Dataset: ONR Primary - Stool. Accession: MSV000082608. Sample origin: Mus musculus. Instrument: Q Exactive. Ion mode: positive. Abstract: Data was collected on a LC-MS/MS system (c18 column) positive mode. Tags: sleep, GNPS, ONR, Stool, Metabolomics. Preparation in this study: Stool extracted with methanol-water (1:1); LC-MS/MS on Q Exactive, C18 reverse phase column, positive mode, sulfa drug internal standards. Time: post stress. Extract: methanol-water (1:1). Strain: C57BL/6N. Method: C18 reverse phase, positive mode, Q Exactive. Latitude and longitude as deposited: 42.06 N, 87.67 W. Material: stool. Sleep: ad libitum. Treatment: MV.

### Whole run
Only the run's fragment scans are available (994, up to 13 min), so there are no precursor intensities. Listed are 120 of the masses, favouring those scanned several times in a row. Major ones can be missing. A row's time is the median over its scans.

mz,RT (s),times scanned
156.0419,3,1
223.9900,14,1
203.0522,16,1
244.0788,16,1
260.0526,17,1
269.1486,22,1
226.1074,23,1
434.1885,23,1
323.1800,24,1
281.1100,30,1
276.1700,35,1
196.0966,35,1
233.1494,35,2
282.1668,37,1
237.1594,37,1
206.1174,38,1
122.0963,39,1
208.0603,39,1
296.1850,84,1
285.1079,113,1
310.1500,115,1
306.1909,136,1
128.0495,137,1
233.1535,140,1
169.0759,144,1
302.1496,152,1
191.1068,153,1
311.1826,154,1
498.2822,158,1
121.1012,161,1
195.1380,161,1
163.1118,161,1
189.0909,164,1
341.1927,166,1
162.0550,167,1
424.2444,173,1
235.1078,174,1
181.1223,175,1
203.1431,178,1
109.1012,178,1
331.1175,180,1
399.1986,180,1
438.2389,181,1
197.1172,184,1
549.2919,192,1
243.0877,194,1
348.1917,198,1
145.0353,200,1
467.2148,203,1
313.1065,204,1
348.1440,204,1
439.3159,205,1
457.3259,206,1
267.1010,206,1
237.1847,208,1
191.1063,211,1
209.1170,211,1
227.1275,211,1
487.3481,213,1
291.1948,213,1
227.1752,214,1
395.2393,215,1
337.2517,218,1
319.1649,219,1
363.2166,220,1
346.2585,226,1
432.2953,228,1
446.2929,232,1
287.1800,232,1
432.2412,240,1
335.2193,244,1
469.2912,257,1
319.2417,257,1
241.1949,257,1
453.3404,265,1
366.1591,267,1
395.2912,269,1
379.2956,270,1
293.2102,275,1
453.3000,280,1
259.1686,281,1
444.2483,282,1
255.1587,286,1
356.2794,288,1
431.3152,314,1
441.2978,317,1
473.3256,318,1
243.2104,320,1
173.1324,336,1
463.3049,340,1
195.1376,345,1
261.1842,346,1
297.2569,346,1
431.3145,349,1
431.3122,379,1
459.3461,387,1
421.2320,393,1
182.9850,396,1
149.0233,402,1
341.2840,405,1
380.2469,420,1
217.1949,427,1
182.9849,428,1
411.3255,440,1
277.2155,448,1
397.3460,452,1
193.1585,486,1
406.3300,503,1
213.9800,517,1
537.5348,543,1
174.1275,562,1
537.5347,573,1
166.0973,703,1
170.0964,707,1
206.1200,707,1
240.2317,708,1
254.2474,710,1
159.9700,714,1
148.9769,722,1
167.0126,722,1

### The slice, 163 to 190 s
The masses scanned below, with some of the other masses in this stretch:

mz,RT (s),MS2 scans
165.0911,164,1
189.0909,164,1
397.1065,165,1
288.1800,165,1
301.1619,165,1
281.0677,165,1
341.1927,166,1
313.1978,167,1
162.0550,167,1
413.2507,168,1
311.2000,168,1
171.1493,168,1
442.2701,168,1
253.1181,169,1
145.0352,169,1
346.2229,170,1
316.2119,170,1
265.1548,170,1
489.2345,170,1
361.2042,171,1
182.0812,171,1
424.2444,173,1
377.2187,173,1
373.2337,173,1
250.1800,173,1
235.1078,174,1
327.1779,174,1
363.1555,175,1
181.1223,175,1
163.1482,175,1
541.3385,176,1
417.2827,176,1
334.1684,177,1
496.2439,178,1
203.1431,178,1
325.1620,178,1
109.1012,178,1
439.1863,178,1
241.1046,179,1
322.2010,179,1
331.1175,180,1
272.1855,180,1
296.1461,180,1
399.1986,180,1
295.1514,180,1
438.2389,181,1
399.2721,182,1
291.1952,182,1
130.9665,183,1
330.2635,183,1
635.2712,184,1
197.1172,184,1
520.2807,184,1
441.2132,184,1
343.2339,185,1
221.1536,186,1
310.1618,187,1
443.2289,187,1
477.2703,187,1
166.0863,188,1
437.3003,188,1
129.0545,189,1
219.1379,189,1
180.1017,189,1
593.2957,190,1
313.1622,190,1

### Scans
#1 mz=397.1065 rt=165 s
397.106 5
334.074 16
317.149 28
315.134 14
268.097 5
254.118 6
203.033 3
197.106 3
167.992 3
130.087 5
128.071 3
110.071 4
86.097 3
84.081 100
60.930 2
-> Small ions: 84.081 C5H10N+. Commonly read as 84.081 (lysine or pipecolate immonium), though other structures fit. Ranked ion formulas (unconfirmed): C17H21N2O7S+ 0.16.

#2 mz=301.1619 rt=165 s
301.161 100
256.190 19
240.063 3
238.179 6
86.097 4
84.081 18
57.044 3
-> Small ions: 86.097 C5H12N+, 84.081 C5H10N+. Commonly read as 86.097 (leucine or isoleucine immonium), 84.081 (lysine or pipecolate immonium), though other structures fit.

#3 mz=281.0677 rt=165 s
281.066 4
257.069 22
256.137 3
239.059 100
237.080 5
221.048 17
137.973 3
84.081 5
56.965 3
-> Mass differences fit C2H4O2 to 221.048. Small ions: 84.081 C5H10N+. Ranked ion formulas (unconfirmed): C13H14ClN2O3+ 0.24.

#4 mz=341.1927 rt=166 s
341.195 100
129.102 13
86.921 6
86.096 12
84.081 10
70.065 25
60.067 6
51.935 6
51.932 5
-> Small ions: 129.102 C6H13N2O+, 86.096 C5H12N+, 84.081 C5H10N+, 70.065 C4H8N+. Commonly read as 86.096 (leucine or isoleucine immonium), 84.081 (lysine or pipecolate immonium), 70.065 (proline immonium), though other structures fit. Ranked ion formulas (unconfirmed): C14H25N6O4+ 0.36.

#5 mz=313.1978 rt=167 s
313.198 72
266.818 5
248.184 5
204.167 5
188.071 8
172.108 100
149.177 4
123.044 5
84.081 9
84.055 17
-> Small ions: 172.108 C7H14N3O2+, 84.081 C5H10N+, 84.055 C3H6N3+. Ranked ion formulas (unconfirmed): C13H25N6O3+ 0.25.

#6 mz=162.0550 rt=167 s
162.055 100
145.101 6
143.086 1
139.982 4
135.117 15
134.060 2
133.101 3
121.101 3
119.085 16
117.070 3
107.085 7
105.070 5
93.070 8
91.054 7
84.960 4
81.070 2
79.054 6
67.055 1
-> Ion formula probably C9H8NO2+.

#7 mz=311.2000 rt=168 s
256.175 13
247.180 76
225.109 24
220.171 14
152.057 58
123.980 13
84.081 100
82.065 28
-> Small ions: 84.081 C5H10N+, 82.065 C5H8N+. Commonly read as 84.081 (lysine or pipecolate immonium), though other structures fit.

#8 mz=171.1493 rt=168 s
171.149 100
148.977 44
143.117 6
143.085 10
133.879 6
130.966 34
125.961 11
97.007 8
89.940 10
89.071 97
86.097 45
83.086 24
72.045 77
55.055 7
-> Tentatively 3-Cyclohexyl-1,1-dimethylurea, CN(C)C(=O)NC1CCCCC1 (C9H18N2O, [M+H]+).
Chance of each structure for C9H18N2O [M+H]+: 3-Cyclohexyl-1,1-dimethylurea, CN(C)C(=O)NC1CCCCC1 (0.58); not listed (0.42)
Peak assignments: 55.055 = C4H7+; 72.045 = C3H6NO+; 83.086 = C6H11+; 86.097 = C5H12N+; 89.071 = C3H9N2O+; 143.117 = C7H15N2O+; 171.149 = precursor

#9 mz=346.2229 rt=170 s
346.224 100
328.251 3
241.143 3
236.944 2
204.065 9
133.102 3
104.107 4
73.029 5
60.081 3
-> Ion formula probably C17H32NO6+. A better scan would help confirm this.
Peak assignments: 60.081 = C3H10N+; 73.029 = C3H5O2+; 104.107 = C5H14NO+; 133.102 = C10H13+; 241.143 = C13H21O4+; 346.224 = precursor

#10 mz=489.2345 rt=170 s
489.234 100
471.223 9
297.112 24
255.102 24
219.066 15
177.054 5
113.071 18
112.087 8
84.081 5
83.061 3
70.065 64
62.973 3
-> Mass differences fit H2O to 471.223. Small ions: 113.071 C5H9N2O+, 84.081 C5H10N+, 83.061 C4H7N2+, 70.065 C4H8N+. Commonly read as 70.065 (proline immonium), though other structures fit. Ranked ion formulas (unconfirmed): C24H33N4O7+ 0.24.

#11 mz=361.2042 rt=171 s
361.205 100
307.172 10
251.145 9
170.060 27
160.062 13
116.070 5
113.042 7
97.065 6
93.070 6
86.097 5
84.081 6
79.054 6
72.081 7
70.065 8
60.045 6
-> Mass differences fit 3 H2O to 307.172. Small ions: 160.062 C7H6N5+, 116.070 C5H10NO2+, 97.065 C6H9O+, 93.070 C7H9+, 86.097 C5H12N+, 84.081 C5H10N+, 79.054 C6H7+, 72.081 C4H10N+, 70.065 C4H8N+, 60.045 C2H6NO+. Commonly read as 86.097 (leucine or isoleucine immonium), 84.081 (lysine or pipecolate immonium), 70.065 (proline immonium), though other structures fit.

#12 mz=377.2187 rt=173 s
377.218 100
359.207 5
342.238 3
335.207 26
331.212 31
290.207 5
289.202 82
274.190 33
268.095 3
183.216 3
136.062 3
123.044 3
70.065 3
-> Ranked ion formulas (unconfirmed): C19H29N4O4+ 0.68. If right, neutral C19H28N4O4, [M+H]+. Assuming C19H29N4O4+: fragments: 359.207 C19H27N4O3+, 335.207 C17H27N4O3+, 331.212 C18H27N4O2+, 289.202 C16H25N4O+, 274.190 C16H24N3O+, 123.044 C7H7O2+.

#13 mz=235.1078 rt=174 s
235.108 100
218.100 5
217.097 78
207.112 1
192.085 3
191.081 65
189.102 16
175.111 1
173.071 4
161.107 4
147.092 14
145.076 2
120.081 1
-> Tentatively 4-(2-hydroxyethyl)-6,7-dimethyl-1H-quinoxaline-2,3-dione, Cc1cc2[nH]c(=O)c(=O)n(CCO)c2cc1C (C12H14N2O3, [M+H]+).
Chance of each structure for C12H14N2O3 [M+H]+: 4-(2-hydroxyethyl)-6,7-dimethyl-1H-quinoxaline-2,3-dione, Cc1cc2[nH]c(=O)c(=O)n(CCO)c2cc1C (0.56); not listed (0.44)
Peak assignments: 147.092 = C9H11N2+; 161.107 = C10H13N2+; 173.071 = C10H9N2O+; 189.102 = C11H13N2O+; 191.081 = C10H11N2O2+; 217.097 = C12H13N2O2+; 235.108 = precursor

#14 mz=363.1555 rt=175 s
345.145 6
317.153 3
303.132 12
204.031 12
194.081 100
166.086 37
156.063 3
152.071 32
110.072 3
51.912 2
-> Ion formula probably C18H23N2O6+.
Peak assignments: 152.071 = C8H10NO2+; 166.086 = C9H12NO2+; 194.081 = C10H12NO3+; 303.132 = C16H19N2O4+; 345.145 = C18H21N2O5+

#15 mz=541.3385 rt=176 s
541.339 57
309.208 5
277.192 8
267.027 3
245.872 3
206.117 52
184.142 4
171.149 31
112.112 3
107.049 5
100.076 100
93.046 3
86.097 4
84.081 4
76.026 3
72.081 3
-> Likely formula C30H44N4O5 ([M+H]+, ion C30H45N4O5+). Class: Phenols.
Chance of each structure for C30H44N4O5 [M+H]+: CC(=O)NCCCNCCCCN(CCCNC(=O)CCc1ccc(O)cc1)C(=O)CCc1ccc(O)cc1 (in silico) (0.20); not listed (0.80)
Peak assignments: 84.081 = C5H10N+; 86.097 = C5H12N+; 100.076 = C5H10NO+; 107.049 = C7H7O+; 171.149 = C9H19N2O+; 206.117 = C12H16NO2+; 309.208 = C19H25N4+; 541.339 = precursor

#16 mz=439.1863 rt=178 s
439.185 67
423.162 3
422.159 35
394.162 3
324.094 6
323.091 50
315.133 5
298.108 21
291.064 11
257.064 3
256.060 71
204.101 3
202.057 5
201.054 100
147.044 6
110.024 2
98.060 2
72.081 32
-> Likely formula C24H26N2O6 ([M+H]+, ion C24H27N2O6+).
Peak assignments: 72.081 = C4H10N+; 147.044 = C9H7O2+; 201.054 = C12H9O3+; 256.060 = C14H10NO4+; 291.064 = C18H11O4+; 298.108 = C17H16NO4+; 315.133 = C17H19N2O4+; 323.091 = C19H15O5+; 422.159 = C24H24NO6+; 439.185 = precursor

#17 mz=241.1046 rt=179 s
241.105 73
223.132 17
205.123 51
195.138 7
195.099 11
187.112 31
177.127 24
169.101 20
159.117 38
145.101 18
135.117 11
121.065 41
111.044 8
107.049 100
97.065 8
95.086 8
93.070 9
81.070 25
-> Ion formula probably C10H18NaO5+. This ion alone may not settle the call.

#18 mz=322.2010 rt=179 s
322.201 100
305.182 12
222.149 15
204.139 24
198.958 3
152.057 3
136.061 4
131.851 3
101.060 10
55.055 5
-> Ion formula probably C18H28NO4+. A better scan would help confirm this.
Peak assignments: 55.055 = C4H7+; 101.060 = C5H9O2+; 136.061 = C4H10NO4+; 204.139 = C13H18NO+; 222.149 = C13H20NO2+; 322.201 = precursor

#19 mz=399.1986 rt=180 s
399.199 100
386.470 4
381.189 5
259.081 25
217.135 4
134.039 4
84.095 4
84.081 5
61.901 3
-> Mass differences fit H2O to 381.189. Small ions: 84.081 C5H10N+. Commonly read as 84.081 (lysine or pipecolate immonium), though other structures fit.

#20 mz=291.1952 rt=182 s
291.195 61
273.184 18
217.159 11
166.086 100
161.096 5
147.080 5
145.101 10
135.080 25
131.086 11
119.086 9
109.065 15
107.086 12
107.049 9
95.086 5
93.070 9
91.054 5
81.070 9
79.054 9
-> Composition C18H27O3+; not identified further.

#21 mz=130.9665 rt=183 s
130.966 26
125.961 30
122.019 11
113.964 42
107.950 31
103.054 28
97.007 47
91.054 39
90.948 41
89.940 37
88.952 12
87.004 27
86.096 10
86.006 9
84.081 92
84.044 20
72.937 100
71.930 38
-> Reads as inorganic or metal-containing ion.

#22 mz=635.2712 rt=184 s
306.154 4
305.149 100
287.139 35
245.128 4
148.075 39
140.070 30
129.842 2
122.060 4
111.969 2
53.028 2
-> Ion formula probably C31H41N2O12+. The selected precursor is its M+2 isotope peak.

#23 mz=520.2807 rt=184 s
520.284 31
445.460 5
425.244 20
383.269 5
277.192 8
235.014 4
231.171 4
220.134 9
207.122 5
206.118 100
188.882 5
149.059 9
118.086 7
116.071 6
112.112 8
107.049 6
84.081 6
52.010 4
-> Ion formula probably C30H38N3O5+. A better scan would help confirm this.
Peak assignments: 84.081 = C5H10N+; 107.049 = C7H7O+; 112.112 = C7H14N+; 116.071 = C5H10NO2+; 118.086 = C5H12NO2+; 149.059 = C9H9O2+; 206.118 = C12H16NO2+; 220.134 = C13H18NO2+; 231.171 = C11H23N2O3+; 277.192 = C16H25N2O2+; 383.269 = C24H35N2O2+; 425.244 = C25H33N2O4+; 520.284 = precursor

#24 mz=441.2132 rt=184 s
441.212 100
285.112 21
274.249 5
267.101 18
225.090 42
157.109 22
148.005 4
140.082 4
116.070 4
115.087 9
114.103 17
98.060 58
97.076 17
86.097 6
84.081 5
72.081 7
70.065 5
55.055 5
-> Likely formula C23H28N4O5 ([M+H]+, ion C23H29N4O5+).
Chance of each structure for C23H28N4O5 [M+H]+: N=C(N)NCCCCNC(=O)C1c2cc(CCC(=O)O)ccc2OC1c1ccc(O)cc1 (in silico) (0.13); N=C(N)NCCCCNC(=O)C1C(c2ccc(O)cc2)C(C(=O)O)C1c1ccc(O)cc1 (in silico) (0.03); not listed (0.84)
Peak assignments: 55.055 = C4H7+; 70.065 = C4H8N+; 72.081 = C4H10N+; 84.081 = C5H10N+; 86.097 = C5H12N+; 97.076 = C5H9N2+; 98.060 = C5H8NO+; 114.103 = C5H12N3+; 115.087 = C5H11N2O+; 116.070 = C5H10NO2+; 140.082 = C6H10N3O+; 157.109 = C6H13N4O+; 225.090 = C15H13O2+; 267.101 = C17H15O3+; 285.112 = C17H17O4+; 441.212 = precursor

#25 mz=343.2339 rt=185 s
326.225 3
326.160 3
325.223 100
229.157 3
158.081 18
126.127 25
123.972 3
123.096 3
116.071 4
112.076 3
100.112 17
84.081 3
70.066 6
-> Mass differences fit H2O to 325.223. Ranked ion formulas (unconfirmed): C16H31N4O4+ 0.88. If right, neutral C16H30N4O4, [M+H]+. Assuming C16H31N4O4+: assigned product ions: 325.223 C16H29N4O3+, 158.081 C7H12NO3+, 126.127 C8H16N+, 116.071 C5H10NO2+, 100.112 C6H14N+, 70.066 C4H8N+.

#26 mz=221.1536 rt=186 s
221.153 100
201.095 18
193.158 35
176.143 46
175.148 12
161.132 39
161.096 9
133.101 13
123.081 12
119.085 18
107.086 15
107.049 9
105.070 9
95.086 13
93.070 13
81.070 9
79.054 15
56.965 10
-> Composition C14H21O2+; not identified further.
Peak assignments: 79.054 = C6H7+; 81.070 = C6H9+; 93.070 = C7H9+; 95.086 = C7H11+; 105.070 = C8H9+; 107.049 = C7H7O+; 107.086 = C8H11+; 119.085 = C9H11+; 123.081 = C8H11O+; 133.101 = C10H13+; 161.096 = C11H13O+; 161.132 = C12H17+; 175.148 = C13H19+; 193.158 = C13H21O+; 221.153 = precursor

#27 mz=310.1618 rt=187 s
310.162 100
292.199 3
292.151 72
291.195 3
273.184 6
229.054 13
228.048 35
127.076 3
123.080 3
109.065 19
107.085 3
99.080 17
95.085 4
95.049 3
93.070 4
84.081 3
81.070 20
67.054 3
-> Likely formula C14H25NO5 ([M+Na]+, ion C14H25NNaO5+). This ion alone may not settle the call.
Peak assignments: 67.054 = C5H7+; 81.070 = C6H9+; 93.070 = C7H9+; 95.049 = C6H7O+; 95.085 = C7H11+; 99.080 = C6H11O+; 107.085 = C8H11+; 109.065 = C7H9O+; 123.080 = C8H11O+; 127.076 = C7H11O2+; 292.151 = C14H23NNaO4+; 310.162 = precursor

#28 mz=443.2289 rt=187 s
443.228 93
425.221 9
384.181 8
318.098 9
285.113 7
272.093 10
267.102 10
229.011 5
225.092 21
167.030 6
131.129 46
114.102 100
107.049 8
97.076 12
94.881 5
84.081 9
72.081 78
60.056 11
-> Likely formula C23H30N4O5 ([M+H]+, ion C23H31N4O5+).
Peak assignments: 72.081 = C4H10N+; 84.081 = C5H10N+; 97.076 = C5H9N2+; 107.049 = C7H7O+; 114.102 = C5H12N3+; 131.129 = C5H15N4+; 267.102 = C17H15O3+; 285.113 = C17H17O4+; 384.181 = C22H26NO5+; 443.228 = precursor

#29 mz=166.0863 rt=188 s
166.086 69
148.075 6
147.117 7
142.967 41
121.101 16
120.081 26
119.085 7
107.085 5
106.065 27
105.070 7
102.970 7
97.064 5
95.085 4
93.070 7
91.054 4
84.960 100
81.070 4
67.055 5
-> Likely formula C9H11NO2 ([M+H]+, ion C9H12NO2+). Much of the strong signal is not assigned to this ion.

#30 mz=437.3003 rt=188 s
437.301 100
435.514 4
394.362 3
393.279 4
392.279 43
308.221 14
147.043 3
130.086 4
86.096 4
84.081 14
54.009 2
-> Mass differences fit CH3NO to 392.279. Ranked ion formulas (unconfirmed): C24H41N2O5+ 0.62. Assuming C24H41N2O5+: fragment formulas: 392.279 C23H38NO4+, 308.221 C18H30NO3+, 147.043 C9H7O2+, 130.086 C6H12NO2+, 86.096 C5H12N+, 84.081 C5H10N+.

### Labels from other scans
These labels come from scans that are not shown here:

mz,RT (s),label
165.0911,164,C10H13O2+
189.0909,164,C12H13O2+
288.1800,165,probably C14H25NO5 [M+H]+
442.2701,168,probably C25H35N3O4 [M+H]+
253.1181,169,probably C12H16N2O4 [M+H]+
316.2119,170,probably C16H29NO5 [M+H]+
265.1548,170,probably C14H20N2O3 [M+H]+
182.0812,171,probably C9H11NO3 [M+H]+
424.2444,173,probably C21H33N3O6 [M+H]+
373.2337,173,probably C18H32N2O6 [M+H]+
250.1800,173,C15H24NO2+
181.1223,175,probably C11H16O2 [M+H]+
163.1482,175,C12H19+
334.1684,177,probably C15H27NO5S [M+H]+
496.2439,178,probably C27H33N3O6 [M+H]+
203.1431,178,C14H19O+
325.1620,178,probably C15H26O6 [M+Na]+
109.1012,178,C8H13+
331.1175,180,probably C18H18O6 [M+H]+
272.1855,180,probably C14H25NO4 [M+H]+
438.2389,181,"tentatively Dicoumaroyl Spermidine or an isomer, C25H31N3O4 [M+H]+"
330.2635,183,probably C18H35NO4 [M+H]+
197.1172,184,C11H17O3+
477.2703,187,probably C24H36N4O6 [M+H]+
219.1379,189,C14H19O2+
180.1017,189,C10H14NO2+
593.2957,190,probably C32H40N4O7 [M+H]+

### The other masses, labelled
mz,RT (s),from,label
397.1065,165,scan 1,unknown
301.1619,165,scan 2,unknown
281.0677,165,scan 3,unknown
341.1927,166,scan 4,unknown
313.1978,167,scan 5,unknown
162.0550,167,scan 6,tentatively C9H8NO2+
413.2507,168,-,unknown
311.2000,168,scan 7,unknown
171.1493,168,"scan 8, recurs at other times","tentatively 3-Cyclohexyl-1,1-dimethylurea, C9H18N2O [M+H]+ (perhaps background, or a peak's tail)"
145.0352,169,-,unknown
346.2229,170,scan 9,tentatively C17H32NO6+
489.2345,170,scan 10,unknown
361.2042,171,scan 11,unknown
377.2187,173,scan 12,unknown
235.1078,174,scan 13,"tentatively 4-(2-hydroxyethyl)-6,7-dimethyl-1H-quinoxaline-2,3-dione, C12H14N2O3 [M+H]+"
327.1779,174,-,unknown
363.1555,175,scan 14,tentatively C18H23N2O6+
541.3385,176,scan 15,probably C30H44N4O5 [M+H]+
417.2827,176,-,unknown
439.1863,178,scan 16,probably C24H26N2O6 [M+H]+
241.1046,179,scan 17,tentatively C10H18NaO5+
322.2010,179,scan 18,tentatively C18H28NO4+
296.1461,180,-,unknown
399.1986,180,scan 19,unknown
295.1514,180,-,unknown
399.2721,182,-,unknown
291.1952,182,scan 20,probably C18H27O3+
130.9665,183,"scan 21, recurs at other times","probably an inorganic or metal-containing ion (perhaps background, or a peak's tail)"
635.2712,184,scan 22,perhaps an isotope peak of C31H41N2O12+
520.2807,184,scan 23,tentatively C30H38N3O5+
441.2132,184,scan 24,probably C23H28N4O5 [M+H]+
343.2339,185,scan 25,unknown
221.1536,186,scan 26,C14H21O2+
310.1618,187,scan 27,probably C14H25NO5 [M+Na]+
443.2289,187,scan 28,probably C23H30N4O5 [M+H]+
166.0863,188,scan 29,probably C9H11NO2 [M+H]+ (the spectrum may be mixed)
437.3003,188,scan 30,unknown
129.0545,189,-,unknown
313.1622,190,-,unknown